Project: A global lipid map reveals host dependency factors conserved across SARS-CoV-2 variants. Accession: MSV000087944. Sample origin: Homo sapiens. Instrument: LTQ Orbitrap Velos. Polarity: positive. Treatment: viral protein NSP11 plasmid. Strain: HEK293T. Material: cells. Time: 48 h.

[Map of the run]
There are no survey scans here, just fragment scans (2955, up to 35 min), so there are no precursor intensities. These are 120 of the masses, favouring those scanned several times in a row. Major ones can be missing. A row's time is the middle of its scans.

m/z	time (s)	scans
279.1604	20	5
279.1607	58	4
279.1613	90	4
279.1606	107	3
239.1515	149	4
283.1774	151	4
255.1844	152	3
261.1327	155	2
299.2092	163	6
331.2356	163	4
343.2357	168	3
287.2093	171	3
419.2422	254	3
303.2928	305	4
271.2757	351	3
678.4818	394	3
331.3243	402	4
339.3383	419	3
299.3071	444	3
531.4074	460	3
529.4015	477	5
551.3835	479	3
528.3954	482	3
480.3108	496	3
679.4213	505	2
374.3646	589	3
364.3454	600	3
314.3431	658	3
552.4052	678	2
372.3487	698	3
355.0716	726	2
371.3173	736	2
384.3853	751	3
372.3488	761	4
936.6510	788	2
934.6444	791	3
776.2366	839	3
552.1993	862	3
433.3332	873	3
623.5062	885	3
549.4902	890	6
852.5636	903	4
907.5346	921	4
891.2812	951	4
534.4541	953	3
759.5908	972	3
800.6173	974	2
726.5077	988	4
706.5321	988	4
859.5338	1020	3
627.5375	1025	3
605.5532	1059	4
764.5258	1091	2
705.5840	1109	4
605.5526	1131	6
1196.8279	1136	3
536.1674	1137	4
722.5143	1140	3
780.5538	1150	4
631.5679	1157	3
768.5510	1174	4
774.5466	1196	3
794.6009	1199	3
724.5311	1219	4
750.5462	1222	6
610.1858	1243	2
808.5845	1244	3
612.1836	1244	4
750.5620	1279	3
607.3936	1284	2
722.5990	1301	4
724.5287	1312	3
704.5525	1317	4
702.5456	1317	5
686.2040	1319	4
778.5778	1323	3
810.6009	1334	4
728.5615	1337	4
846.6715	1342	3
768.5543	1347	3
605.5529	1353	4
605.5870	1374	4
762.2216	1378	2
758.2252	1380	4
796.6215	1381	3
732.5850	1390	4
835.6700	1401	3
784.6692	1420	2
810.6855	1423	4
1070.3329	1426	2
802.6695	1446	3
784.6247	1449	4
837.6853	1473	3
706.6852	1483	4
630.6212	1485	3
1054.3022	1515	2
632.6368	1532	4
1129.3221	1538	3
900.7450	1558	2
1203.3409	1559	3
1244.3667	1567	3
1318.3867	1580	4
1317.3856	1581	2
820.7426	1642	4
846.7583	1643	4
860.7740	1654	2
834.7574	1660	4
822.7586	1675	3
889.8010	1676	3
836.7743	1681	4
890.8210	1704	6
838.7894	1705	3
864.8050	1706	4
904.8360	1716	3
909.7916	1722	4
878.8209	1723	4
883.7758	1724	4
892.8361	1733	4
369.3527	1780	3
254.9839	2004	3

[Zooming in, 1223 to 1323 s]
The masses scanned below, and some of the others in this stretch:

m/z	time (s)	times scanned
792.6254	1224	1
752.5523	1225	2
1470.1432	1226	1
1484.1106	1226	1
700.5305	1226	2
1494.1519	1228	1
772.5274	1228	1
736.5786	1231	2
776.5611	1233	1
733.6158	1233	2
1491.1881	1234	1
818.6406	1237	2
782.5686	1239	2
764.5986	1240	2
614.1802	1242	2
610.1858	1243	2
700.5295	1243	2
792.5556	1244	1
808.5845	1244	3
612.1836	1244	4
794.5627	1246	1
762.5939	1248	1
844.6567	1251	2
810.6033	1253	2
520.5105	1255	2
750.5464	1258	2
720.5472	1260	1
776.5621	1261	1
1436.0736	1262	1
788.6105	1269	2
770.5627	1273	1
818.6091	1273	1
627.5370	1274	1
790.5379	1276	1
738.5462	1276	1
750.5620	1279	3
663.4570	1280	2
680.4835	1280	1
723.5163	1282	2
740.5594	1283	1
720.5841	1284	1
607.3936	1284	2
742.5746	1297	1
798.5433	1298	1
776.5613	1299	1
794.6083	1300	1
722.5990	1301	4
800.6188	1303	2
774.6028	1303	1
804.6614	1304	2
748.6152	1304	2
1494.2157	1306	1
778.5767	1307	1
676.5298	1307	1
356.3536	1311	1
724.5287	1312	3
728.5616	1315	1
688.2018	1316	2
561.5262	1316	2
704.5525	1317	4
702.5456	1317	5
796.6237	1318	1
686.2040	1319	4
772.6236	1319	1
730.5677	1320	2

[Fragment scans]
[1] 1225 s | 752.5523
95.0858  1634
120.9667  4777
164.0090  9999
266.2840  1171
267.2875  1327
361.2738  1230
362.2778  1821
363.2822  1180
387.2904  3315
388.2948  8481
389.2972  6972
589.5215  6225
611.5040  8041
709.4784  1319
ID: By mass alone: 95.0858 C7H11+.

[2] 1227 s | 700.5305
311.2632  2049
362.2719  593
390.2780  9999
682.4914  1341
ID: Probably PE O-34:3, C39H74NO7P, as [M+H]+.
Peak formulas, by exact mass: 311.2632 C22H33N+• | 362.2719 C22H36NO3+ | 390.2780 C20H41NO4P+

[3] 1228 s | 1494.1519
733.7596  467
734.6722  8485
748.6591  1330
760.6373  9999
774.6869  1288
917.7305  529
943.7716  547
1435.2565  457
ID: Tentative composition C80H164N2NaO16P2+. Another ion of the same compound would help confirm this. Some main peaks are unassigned, so the spectrum may be mixed.

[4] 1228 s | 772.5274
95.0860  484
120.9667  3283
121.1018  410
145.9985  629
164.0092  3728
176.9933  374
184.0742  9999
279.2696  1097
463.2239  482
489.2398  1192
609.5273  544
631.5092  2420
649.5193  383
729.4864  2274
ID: Tentative composition C43H76NNaO7P+. Likely class: Glycerophospholipids.
Peak formulas, by exact mass: 95.0860 C7H11+ | 121.1018 C9H13+ | 145.9985 C2H6NNaO3P+ | 164.0092 C2H8NNaO4P+ | 279.2696 C19H35O+ | 463.2239 C23H37NaO6P+ | 489.2398 C25H39NaO6P+ | 609.5273 C41H69O3+ (loss of C2H7NNaO4P) | 631.5092 C41H68NaO3+ (loss of C2H8NO4P) | 729.4864 C41H71NaO7P+ (loss of C2H5N)

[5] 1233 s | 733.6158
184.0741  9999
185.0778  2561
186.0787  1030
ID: Tentative composition C41H84N2O6P+. What was isolated is the M+2 isotope of that ion.

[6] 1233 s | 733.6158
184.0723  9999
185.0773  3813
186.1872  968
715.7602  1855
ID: Tentative composition C41H84N2O6P+. What was isolated is the M+2 isotope of that ion.

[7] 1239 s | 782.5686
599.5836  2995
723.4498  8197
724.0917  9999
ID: Ion formula C42H82NNaO8P+; adduct and structure open. This scan alone may not settle the call. Some main peaks are unassigned, so the spectrum may be mixed.

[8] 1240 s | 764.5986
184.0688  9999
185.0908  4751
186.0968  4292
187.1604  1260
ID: Tentative composition C45H83NO6P+. Some main peaks are unassigned, so the spectrum may be mixed.

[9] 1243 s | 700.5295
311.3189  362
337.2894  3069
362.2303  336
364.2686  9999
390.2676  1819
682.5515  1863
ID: Tentative composition C39H75NO7P+. This scan alone may not settle the call.

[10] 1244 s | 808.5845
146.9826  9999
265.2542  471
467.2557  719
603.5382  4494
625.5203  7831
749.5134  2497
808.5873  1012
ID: Ion formula C44H84NNaO8P+; adduct and structure open.
Peak formulas, by exact mass: 146.9826 C2H5NaO4P+ | 265.2542 C18H33O+ | 467.2557 C23H41NaO6P+ | 603.5382 C39H71O4+ | 749.5134 C41H75NaO8P+ (loss of C3H9N) | 808.5873 C44H84NNaO8P+ precursor

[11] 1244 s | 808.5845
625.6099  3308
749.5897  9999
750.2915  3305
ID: Ion formula C44H84NNaO8P+; adduct and structure open. This scan alone may not settle the call.

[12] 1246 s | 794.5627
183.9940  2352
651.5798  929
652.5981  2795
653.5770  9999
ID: Tentative composition C45H79NO8P+. What was isolated is the M+2 isotope of that ion.

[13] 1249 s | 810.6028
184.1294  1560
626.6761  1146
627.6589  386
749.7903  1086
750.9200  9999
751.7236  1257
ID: Tentative composition C46H85NO8P+. Some main peaks are unassigned, so the spectrum may be mixed.

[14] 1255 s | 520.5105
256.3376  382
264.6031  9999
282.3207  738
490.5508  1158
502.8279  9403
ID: Ion formula C34H66NO2+; adduct and structure open. This scan alone may not settle the call. Some main peaks are unassigned, so the spectrum may be mixed.

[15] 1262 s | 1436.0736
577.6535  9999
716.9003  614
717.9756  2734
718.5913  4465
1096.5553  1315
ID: Tentative composition C78H153N2O16P2+. Another ion of the same compound would help confirm this. Some main peaks are unassigned, so the spectrum may be mixed.

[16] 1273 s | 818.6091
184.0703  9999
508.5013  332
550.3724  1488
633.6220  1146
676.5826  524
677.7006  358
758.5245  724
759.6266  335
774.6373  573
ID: Ion formula C48H85NO7P+; adduct and structure open.

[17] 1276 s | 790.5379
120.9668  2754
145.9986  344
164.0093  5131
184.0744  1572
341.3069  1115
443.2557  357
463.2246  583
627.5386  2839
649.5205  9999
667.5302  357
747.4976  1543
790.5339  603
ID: Tentative composition C43H78NNaO8P+. Likely class: Glycerophospholipids. This scan alone may not settle the call.
Peak formulas, by exact mass: 164.0093 C2H8NNaO4P+ | 341.3069 C21H41O3+ | 463.2246 C23H37NaO6P+ | 627.5386 C41H71O4+ (loss of C2H7NNaO4P) | 747.4976 C41H73NaO8P+ (loss of C2H5N) | 790.5339 C43H78NNaO8P+ precursor

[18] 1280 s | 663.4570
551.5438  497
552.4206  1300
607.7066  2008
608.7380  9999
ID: Ion formula C42H64O4P+; adduct and structure open. This scan alone may not settle the call. Some main peaks are unassigned, so the spectrum may be mixed.

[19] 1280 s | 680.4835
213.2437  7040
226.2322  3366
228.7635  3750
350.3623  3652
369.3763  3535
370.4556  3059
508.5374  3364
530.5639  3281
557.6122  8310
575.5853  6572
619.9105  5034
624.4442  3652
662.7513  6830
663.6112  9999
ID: Tentative composition C42H67NO4P+. Another ion of the same compound would help confirm this. Some main peaks are unassigned, so the spectrum may be mixed.

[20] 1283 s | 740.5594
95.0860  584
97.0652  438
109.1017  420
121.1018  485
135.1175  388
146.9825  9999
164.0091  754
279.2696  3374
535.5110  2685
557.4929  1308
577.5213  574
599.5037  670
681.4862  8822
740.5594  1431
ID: C40H80NNaO7P+; most likely C40H80NO7P as [M+Na]+. No structure assigned. Likely class: Glycerophospholipids.
Peak formulas, by exact mass: 95.0860 C7H11+ | 97.0652 C6H9O+ | 109.1017 C8H13+ | 121.1018 C9H13+ | 146.9825 C2H5NaO4P+ | 164.0091 C2H8NNaO4P+ | 279.2696 C19H35O+ | 535.5110 C35H67O3+ | 557.4929 C35H66NaO3+ (loss of C5H14NO4P) | 681.4862 C37H71NaO7P+ (loss of C3H9N) | 740.5594 C40H80NNaO7P+ precursor

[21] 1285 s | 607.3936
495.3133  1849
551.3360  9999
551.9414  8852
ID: Tentative composition C38H56O4P+. This scan alone may not settle the call. Some main peaks are unassigned, so the spectrum may be mixed.

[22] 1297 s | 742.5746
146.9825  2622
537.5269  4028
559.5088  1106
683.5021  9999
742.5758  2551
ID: C40H82NNaO7P+; most likely C40H82NO7P as [M+Na]+. No structure assigned. Likely class: Glycerophospholipids.
Peak formulas, by exact mass: 146.9825 C2H5NaO4P+ | 537.5269 C35H69O3+ | 559.5088 C35H68NaO3+ (loss of C5H14NO4P) | 683.5021 C37H73NaO7P+ (loss of C3H9N) | 742.5758 C40H82NNaO7P+ precursor

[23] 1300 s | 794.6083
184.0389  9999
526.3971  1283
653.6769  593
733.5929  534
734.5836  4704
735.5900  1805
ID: Tentative composition C46H85NO7P+. This scan alone may not settle the call.

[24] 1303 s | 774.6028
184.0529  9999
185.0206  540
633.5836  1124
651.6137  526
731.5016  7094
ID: C43H85NO8P+; most likely C43H84NO8P as [M+H]+. No structure assigned. Likely class: Glycerophospholipids.
Peak formulas, by exact mass: 633.5836 C41H77O4+ (loss of C2H8NO4P)

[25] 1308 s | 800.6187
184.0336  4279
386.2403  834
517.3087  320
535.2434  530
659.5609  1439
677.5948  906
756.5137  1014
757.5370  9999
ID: Tentative composition C45H87NO8P+. This scan alone may not settle the call. Some main peaks are unassigned, so the spectrum may be mixed.

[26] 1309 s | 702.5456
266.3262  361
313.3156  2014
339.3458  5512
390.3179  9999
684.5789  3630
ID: Tentative composition C39H77NO7P+. This scan alone may not settle the call. Some main peaks are unassigned, so the spectrum may be mixed.

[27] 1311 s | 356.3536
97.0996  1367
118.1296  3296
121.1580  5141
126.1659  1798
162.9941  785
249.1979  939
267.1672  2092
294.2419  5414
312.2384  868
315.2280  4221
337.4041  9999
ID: Tentative composition C22H46NO2+. Some main peaks are unassigned, so the spectrum may be mixed.

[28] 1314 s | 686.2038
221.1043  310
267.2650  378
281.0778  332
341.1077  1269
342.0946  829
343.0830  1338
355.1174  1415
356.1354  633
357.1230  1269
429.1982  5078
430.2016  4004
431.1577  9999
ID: Reads as siloxane background ion. This scan alone may not settle the call.

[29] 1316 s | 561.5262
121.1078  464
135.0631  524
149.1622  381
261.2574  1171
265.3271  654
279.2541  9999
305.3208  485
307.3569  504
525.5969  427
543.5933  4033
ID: Tentative composition C37H69O3+. This scan alone may not settle the call. Some main peaks are unassigned, so the spectrum may be mixed.

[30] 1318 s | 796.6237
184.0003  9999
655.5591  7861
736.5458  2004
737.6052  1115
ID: Tentative composition C46H87NO7P+.

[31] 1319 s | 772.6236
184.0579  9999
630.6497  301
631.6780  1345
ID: Tentative composition C44H87NO7P+. This scan alone may not settle the call.

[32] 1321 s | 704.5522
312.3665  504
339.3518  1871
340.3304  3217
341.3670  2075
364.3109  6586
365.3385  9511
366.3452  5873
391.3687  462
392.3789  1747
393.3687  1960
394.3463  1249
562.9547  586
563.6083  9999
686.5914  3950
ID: Tentative composition C39H77NO7P+. What was isolated is the M+2 isotope of that ion.

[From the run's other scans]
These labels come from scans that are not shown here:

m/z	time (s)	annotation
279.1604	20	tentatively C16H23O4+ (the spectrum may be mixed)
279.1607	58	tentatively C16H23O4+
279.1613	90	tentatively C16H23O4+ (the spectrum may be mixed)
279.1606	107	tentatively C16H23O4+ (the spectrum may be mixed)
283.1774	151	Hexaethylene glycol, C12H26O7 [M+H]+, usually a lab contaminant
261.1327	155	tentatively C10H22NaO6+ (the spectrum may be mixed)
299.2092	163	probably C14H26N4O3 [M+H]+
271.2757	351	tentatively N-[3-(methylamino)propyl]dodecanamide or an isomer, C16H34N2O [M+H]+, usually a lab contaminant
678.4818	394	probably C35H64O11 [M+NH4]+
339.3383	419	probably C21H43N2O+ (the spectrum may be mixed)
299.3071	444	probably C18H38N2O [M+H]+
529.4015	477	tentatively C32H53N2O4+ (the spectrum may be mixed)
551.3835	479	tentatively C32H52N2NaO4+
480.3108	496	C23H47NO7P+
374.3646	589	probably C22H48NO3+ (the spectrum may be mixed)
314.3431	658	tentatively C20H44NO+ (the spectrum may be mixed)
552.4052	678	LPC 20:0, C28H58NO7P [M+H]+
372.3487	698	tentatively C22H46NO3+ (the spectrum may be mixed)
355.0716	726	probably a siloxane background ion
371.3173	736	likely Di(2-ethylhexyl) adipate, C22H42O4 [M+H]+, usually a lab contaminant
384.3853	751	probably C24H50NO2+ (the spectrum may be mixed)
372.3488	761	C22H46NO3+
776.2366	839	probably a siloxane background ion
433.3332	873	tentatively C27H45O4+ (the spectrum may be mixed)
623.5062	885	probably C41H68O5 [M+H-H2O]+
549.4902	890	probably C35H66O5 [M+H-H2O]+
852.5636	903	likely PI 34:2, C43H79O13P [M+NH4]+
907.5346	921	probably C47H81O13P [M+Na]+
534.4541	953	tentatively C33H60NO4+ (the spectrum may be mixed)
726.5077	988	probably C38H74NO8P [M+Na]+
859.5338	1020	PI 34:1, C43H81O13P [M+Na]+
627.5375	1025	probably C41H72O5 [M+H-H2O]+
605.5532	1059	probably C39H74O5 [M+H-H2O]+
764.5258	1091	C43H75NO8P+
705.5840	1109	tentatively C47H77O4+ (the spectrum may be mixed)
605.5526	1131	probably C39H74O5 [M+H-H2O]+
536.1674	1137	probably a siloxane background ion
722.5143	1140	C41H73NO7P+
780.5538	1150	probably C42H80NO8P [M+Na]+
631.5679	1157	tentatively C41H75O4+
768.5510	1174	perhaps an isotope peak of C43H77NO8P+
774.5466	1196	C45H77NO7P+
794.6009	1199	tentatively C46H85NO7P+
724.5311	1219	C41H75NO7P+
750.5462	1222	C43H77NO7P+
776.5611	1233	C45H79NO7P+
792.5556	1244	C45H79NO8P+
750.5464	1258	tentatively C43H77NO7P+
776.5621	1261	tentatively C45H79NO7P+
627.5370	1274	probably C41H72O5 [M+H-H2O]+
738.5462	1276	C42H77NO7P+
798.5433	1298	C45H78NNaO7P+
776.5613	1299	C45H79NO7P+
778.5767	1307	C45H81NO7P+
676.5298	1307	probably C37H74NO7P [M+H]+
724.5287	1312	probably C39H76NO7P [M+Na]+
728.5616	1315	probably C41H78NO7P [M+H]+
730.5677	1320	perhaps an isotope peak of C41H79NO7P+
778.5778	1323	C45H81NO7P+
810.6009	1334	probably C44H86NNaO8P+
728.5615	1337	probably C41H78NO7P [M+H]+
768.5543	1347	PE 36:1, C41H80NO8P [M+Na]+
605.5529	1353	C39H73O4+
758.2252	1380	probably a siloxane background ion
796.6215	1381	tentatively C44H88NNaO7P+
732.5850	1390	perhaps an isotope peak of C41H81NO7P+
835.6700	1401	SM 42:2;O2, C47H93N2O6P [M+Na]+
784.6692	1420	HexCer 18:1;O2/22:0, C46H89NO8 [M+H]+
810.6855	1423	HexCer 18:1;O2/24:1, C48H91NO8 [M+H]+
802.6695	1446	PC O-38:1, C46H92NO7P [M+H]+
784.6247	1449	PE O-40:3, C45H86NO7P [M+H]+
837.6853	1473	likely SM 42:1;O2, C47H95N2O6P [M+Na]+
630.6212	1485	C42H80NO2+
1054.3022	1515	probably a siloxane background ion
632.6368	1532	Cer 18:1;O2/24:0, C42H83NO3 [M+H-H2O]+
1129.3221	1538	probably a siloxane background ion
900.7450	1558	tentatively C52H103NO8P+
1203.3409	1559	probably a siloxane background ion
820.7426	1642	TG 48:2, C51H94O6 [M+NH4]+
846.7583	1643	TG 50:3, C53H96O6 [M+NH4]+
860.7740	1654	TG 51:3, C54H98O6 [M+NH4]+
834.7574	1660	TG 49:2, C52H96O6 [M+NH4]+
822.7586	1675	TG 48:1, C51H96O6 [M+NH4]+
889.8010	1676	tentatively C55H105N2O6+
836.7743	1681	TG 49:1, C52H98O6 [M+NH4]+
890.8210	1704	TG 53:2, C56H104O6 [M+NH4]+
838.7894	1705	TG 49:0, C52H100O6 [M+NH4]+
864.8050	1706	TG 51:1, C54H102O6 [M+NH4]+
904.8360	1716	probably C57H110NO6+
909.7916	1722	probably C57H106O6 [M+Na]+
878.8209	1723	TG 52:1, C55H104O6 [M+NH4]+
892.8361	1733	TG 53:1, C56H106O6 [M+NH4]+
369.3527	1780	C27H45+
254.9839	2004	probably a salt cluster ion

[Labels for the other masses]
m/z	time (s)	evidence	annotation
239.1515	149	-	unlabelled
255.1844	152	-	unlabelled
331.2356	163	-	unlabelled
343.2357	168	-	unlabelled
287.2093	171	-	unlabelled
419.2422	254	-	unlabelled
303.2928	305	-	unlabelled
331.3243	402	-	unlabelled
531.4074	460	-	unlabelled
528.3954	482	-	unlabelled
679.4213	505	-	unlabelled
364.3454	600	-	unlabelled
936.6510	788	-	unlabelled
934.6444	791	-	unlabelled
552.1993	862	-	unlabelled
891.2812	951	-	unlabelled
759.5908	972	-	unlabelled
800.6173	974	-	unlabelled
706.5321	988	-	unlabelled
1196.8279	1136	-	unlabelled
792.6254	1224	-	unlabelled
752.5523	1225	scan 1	unlabelled
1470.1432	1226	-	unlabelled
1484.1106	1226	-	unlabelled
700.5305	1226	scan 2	likely PE O-34:3, C39H74NO7P [M+H]+
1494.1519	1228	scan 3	tentatively C80H164N2NaO16P2+ (the spectrum may be mixed)
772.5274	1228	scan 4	tentatively C43H76NNaO7P+
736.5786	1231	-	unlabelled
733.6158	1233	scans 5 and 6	perhaps an isotope peak of C41H84N2O6P+
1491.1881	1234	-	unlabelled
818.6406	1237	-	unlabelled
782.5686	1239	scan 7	probably C42H82NNaO8P+ (the spectrum may be mixed)
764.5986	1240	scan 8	tentatively C45H83NO6P+ (the spectrum may be mixed)
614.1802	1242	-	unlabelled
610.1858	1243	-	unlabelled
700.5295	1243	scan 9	tentatively C39H75NO7P+
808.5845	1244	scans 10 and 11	C44H84NNaO8P+
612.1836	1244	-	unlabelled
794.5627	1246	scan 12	perhaps an isotope peak of C45H79NO8P+
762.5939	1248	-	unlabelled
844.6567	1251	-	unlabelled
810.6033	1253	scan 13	tentatively C46H85NO8P+ (the spectrum may be mixed)
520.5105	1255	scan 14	probably C34H66NO2+ (the spectrum may be mixed)
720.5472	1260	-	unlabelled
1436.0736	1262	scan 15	tentatively C78H153N2O16P2+ (the spectrum may be mixed)
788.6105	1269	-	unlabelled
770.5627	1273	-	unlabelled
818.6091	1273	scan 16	probably C48H85NO7P+
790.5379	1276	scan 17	tentatively C43H78NNaO8P+
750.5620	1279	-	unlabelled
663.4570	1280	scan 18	probably C42H64O4P+ (the spectrum may be mixed)
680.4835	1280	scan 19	tentatively C42H67NO4P+ (the spectrum may be mixed)
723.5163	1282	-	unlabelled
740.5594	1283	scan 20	probably C40H80NO7P [M+Na]+
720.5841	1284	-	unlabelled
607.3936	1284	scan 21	tentatively C38H56O4P+ (the spectrum may be mixed)
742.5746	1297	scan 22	probably C40H82NO7P [M+Na]+
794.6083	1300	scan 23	tentatively C46H85NO7P+
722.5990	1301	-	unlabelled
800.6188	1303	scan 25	tentatively C45H87NO8P+ (the spectrum may be mixed)
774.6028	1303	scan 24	probably C43H84NO8P [M+H]+
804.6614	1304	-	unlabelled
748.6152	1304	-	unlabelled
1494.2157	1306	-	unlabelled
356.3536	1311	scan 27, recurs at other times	tentatively C22H46NO2+ (the spectrum may be mixed) (perhaps background, or a peak's tail)
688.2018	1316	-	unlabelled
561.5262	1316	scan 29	tentatively C37H69O3+ (the spectrum may be mixed)
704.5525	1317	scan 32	perhaps an isotope peak of C39H77NO7P+
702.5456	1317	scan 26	tentatively C39H77NO7P+ (the spectrum may be mixed)
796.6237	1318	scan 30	tentatively C46H87NO7P+
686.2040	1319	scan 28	probably a siloxane background ion
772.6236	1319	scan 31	tentatively C44H87NO7P+
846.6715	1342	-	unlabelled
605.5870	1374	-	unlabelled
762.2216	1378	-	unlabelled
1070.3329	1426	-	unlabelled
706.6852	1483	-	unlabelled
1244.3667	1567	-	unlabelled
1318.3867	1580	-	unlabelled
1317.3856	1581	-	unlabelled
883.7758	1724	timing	probably [M+Na]+ of the molecule that gives 878.8209 (TG 52:1)

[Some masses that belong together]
- At 1723 s, 2 masses probably come from one molecule, TG 52:1 (C55H104O6): 878.8209 [M+NH4]+ and 883.7758 [M+Na]+.